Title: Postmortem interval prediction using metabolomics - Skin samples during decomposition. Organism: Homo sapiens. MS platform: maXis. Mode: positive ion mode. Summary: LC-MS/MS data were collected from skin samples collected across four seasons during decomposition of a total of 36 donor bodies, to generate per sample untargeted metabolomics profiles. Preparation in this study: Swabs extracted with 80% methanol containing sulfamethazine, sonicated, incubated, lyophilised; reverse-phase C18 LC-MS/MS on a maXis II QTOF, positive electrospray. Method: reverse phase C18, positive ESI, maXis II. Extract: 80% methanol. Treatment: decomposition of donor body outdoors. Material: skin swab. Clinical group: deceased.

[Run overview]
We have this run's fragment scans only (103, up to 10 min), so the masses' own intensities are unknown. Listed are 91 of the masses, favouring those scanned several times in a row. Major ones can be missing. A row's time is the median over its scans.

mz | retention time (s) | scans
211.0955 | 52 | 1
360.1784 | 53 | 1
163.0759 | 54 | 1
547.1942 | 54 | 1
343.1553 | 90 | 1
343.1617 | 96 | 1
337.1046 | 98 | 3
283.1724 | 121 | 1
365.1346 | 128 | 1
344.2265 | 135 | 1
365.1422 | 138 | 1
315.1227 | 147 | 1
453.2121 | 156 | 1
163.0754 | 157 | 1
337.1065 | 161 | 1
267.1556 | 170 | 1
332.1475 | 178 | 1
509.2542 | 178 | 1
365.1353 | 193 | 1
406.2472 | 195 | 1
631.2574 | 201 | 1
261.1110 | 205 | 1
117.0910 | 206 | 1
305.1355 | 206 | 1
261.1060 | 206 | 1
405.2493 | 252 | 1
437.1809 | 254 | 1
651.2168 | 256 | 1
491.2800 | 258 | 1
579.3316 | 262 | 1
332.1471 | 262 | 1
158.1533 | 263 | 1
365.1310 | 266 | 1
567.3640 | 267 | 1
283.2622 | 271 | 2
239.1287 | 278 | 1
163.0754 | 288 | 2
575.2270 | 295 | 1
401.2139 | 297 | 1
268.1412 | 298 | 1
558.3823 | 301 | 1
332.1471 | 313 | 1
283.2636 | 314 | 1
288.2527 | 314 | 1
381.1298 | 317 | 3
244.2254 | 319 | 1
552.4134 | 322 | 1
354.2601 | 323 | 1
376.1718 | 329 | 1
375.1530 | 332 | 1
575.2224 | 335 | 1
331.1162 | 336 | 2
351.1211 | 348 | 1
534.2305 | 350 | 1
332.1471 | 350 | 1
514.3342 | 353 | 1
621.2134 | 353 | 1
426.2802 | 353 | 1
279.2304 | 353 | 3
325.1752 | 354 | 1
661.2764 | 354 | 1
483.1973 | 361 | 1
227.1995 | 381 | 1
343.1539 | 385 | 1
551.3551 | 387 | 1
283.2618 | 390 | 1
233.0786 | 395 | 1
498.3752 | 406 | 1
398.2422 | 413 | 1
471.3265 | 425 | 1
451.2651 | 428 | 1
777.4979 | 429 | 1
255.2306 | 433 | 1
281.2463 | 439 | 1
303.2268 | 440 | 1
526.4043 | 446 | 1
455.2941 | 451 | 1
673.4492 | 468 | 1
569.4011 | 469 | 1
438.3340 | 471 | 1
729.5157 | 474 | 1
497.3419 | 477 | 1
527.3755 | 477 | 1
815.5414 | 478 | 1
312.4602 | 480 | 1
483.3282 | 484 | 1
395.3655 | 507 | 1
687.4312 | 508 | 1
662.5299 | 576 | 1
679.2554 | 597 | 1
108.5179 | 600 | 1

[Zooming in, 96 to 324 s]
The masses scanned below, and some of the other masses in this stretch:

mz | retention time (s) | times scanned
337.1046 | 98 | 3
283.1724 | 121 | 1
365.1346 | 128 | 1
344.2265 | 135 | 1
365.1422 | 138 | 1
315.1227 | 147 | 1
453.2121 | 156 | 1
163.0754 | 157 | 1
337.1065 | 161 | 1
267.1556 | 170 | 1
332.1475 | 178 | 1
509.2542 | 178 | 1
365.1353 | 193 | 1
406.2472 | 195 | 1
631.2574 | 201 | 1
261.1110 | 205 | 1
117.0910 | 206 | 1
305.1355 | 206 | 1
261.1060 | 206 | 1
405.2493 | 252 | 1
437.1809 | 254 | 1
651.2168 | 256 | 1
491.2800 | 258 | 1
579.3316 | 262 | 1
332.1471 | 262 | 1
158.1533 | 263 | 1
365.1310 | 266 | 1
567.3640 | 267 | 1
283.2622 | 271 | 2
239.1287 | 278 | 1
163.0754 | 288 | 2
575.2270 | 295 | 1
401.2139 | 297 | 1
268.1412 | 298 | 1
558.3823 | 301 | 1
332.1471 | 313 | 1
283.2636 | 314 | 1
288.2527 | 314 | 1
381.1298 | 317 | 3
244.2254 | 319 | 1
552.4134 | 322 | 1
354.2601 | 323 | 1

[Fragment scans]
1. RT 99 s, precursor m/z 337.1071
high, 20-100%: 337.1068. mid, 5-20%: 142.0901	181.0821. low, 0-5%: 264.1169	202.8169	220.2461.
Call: Tentative composition C20H17O5+. This scan alone may not settle the call.

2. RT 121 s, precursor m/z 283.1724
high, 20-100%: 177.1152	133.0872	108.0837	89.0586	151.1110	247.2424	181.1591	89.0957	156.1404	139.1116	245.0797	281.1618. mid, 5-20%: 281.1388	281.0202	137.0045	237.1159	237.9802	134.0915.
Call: Fragments with one fitting formula: 89.0957 C5H13O+, 89.0586 C4H9O2+.

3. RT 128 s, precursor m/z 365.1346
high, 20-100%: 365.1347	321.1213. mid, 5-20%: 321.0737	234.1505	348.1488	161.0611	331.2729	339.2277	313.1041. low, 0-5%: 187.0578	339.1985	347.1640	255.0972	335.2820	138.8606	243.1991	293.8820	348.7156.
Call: Tentative composition C20H22NaO5+. Another ion of the same compound would help confirm this.

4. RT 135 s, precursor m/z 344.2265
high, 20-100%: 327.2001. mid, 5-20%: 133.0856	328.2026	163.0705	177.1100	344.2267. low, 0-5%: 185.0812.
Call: Tentative composition C14H34NO8+. Another ion of the same compound would help confirm this.
Peak formulas, by exact mass: m/z 133.0856 C6H13O3+ | m/z 185.0812 C9H13O4+ | m/z 327.2001 C14H31O8+ (loss of NH3) | m/z 344.2267 C14H34NO8+ (precursor)

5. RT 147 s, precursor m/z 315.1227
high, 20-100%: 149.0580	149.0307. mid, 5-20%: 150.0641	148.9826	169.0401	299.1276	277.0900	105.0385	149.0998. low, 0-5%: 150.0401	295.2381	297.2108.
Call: The ion is C18H19O5+. This scan alone may not settle the call. Some main peaks are unassigned, so the spectrum may be mixed.

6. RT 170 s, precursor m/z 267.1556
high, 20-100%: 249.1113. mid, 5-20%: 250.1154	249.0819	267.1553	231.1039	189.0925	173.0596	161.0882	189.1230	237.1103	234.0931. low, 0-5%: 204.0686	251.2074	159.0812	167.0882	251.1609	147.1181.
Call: Tentative composition C15H23O4+. This scan alone may not settle the call. Some main peaks are unassigned, so the spectrum may be mixed.

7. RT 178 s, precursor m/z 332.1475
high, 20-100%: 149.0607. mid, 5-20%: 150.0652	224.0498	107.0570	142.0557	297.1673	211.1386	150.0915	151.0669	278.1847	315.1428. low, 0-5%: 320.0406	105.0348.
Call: C18H22NO5+; most likely C18H18O5 as [M+NH4]+. No structure assigned. This scan alone may not settle the call.
Peak formulas, by exact mass: m/z 105.0348 C7H5O+ | m/z 149.0607 C9H9O2+ (loss of C9H13NO3) | m/z 150.0915 C9H12NO+ (loss of C9H10O4)
Possible structures for C18H18O5 [M+NH4]+ (probability): 32% Diethylene glycol dibenzoate, O=C(OCCOCCOC(=O)c1ccccc1)c1ccccc1 | 68% none of these

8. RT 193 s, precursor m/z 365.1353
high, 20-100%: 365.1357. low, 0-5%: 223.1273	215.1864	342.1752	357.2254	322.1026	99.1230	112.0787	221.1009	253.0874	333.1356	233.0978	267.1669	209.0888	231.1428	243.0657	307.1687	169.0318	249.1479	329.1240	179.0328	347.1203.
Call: The ion is C20H22NaO5+. Another ion of the same compound would help confirm this.

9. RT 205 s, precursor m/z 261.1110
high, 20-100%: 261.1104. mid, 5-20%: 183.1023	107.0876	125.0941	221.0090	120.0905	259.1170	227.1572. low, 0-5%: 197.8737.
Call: Tentative composition C13H18NaO4+. Another ion of the same compound would help confirm this.

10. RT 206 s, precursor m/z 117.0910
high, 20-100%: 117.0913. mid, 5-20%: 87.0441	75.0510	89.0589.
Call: C6H13O2+; most likely C6H12O2 as [M+H]+. No structure assigned. This scan alone may not settle the call.
Peak formulas, by exact mass: m/z 87.0441 C4H7O2+ (loss of C2H6) | m/z 89.0589 C4H9O2+ (loss of C2H4) | m/z 117.0913 C6H13O2+ (precursor)
Possible structures for C6H12O2 [M+H]+ (probability): 27% Butyl acetate, CCCCOC(C)=O | 20% Methyl pentanoate, CCCCC(=O)OC | 9% propyl propanoate, CCCOC(=O)CC | 44% none of these

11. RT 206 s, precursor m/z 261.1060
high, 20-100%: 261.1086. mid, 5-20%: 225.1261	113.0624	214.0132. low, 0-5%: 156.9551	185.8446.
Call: Tentative composition C13H18NaO4+. Another ion of the same compound would help confirm this.

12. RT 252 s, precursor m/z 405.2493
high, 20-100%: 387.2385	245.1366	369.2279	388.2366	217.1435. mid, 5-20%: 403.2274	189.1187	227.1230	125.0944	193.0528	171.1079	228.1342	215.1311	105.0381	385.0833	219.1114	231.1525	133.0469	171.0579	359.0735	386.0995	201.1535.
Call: Tentative composition C20H37O8+.
Peak formulas, by exact mass: m/z 125.0944 C8H13O+ | m/z 217.1435 C11H21O4+ (loss of C9H16O4) | m/z 245.1366 C12H21O5+ (loss of C8H16O3) | m/z 369.2279 C20H33O6+ (loss of 2 H2O) | m/z 387.2385 C20H35O7+ (loss of H2O)

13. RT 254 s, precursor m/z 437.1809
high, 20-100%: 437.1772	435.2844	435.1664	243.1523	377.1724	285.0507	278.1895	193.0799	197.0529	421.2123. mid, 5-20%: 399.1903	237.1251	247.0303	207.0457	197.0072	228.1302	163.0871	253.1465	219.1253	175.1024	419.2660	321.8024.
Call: Tentative composition C20H30NaO9+. This scan alone may not settle the call.

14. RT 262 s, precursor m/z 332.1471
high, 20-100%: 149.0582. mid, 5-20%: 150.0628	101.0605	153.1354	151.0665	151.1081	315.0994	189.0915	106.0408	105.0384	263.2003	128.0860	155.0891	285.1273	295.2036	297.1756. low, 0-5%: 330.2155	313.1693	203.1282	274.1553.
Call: The ion is C18H22NO5+. This scan alone may not settle the call.
Peak formulas, by exact mass: m/z 101.0605 C5H9O2+ | m/z 149.0582 C9H9O2+ (loss of C9H13NO3) | m/z 189.0915 C12H13O2+ (loss of C6H9NO3)

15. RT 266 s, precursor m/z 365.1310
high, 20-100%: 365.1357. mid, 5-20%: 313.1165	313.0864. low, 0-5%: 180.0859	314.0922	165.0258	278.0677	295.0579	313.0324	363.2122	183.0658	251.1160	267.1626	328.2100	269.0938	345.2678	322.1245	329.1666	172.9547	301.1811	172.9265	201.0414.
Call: Tentative composition C20H22NaO5+. Another ion of the same compound would help confirm this.

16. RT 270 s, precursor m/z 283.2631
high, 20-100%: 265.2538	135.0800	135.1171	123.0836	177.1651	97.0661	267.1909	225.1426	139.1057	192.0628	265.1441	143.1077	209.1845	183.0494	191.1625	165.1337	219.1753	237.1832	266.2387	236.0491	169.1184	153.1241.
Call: C18H35O2+; most likely C18H34O2 as [M+H]+. No structure assigned. Some main peaks are unassigned, so the spectrum may be mixed.

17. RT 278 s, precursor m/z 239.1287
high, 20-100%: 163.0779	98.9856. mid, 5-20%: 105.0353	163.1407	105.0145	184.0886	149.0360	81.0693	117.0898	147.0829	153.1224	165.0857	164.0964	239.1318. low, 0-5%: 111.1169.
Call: The ion is C13H19O4+. This scan alone may not settle the call. Some main peaks are unassigned, so the spectrum may be mixed.

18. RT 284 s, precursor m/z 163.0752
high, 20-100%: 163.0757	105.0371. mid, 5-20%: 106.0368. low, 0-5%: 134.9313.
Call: Tentative composition C10H11O2+.

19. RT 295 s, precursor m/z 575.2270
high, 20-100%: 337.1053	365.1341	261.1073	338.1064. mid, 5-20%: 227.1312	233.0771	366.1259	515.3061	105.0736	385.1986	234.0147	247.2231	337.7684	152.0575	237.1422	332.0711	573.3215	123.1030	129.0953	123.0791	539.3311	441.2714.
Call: C31H36NaO9+; most likely C31H36O9 as [M+Na]+. No structure assigned. This scan alone may not settle the call.
Peak formulas, by exact mass: m/z 233.0771 C11H14NaO4+ | m/z 261.1073 C13H18NaO4+ | m/z 365.1341 C20H22NaO5+

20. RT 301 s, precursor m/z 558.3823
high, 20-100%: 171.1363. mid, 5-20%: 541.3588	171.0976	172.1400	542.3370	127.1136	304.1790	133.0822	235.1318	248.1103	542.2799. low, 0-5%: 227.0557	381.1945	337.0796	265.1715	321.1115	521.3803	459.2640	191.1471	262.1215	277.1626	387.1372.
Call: Tentative composition C26H56NO11+. Another ion of the same compound would help confirm this.
Peak formulas, by exact mass: m/z 127.1136 C8H15O+ | m/z 171.1363 C10H19O2+ | m/z 227.0557 C10H11O6+ | m/z 235.1318 C14H19O3+ | m/z 248.1103 C10H18NO6+ | m/z 277.1626 C13H25O6+ | m/z 304.1790 C14H26NO6+ | m/z 541.3588 C26H53O11+ (loss of NH3)

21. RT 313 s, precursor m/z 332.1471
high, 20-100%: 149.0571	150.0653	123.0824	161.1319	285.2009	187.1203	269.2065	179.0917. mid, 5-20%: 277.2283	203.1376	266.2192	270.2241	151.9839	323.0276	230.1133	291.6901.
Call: Tentative composition C18H22NO5+. This scan alone may not settle the call. Some main peaks are unassigned, so the spectrum may be mixed.

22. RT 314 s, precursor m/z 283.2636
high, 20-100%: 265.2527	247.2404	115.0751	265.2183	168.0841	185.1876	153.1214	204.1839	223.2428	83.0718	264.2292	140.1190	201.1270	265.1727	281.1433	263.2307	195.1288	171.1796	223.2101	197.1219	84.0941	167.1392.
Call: Tentative composition C18H35O2+. Some main peaks are unassigned, so the spectrum may be mixed.

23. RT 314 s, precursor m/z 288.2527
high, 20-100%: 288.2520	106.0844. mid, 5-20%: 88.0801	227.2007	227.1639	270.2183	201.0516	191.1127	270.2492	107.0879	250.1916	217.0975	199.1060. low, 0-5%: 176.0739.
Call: The ion is C16H34NO3+.

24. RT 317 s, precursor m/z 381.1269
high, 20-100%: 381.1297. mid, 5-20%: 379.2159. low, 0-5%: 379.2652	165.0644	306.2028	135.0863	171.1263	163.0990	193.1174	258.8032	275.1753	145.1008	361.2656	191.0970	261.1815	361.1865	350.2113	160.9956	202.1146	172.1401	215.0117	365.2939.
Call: Tentative composition C20H22NaO6+. Another ion of the same compound would help confirm this.

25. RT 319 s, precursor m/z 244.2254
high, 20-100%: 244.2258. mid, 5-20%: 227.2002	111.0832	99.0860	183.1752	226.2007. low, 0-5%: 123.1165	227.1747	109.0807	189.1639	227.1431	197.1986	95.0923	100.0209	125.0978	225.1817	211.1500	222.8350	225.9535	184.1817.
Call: The ion is C14H30NO2+. This scan alone may not settle the call.

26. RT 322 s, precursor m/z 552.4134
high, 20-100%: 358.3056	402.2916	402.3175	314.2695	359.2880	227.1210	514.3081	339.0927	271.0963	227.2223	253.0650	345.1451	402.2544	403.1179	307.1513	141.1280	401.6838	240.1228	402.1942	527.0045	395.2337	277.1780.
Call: Ranked ion formulas (unconfirmed): C32H59NO4P+, score 0.09.

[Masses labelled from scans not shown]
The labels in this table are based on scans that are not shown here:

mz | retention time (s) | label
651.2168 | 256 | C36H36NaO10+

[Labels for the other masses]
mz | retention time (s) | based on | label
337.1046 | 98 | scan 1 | tentatively C20H17O5+
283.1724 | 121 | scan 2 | unassigned
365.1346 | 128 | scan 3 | tentatively C20H22NaO5+
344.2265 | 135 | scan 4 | tentatively C14H34NO8+
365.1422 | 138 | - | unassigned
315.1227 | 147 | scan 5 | probably C18H19O5+ (the spectrum may be mixed)
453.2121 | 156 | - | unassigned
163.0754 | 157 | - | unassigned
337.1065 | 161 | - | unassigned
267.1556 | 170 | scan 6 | tentatively C15H23O4+ (the spectrum may be mixed)
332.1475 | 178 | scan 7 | probably C18H18O5 [M+NH4]+
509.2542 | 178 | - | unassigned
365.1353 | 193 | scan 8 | probably C20H22NaO5+
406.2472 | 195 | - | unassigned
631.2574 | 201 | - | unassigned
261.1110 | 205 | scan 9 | tentatively C13H18NaO4+
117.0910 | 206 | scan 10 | probably C6H12O2 [M+H]+
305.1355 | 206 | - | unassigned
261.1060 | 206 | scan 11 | tentatively C13H18NaO4+
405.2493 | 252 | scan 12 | tentatively C20H37O8+
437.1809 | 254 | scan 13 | tentatively C20H30NaO9+
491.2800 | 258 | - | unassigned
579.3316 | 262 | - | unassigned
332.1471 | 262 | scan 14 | probably C18H22NO5+
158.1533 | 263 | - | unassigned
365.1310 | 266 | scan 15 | tentatively C20H22NaO5+
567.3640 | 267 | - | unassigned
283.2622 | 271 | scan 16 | probably C18H34O2 [M+H]+ (the spectrum may be mixed)
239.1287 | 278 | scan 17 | probably C13H19O4+ (the spectrum may be mixed)
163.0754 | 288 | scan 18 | tentatively C10H11O2+
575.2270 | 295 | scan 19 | probably C31H36O9 [M+Na]+
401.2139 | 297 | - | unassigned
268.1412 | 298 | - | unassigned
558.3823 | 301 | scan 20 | tentatively C26H56NO11+
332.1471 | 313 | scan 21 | tentatively C18H22NO5+ (the spectrum may be mixed)
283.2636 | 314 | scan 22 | tentatively C18H35O2+ (the spectrum may be mixed)
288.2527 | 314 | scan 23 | probably C16H34NO3+
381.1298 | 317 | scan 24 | tentatively C20H22NaO6+
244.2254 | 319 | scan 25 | probably C14H30NO2+
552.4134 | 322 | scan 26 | unassigned
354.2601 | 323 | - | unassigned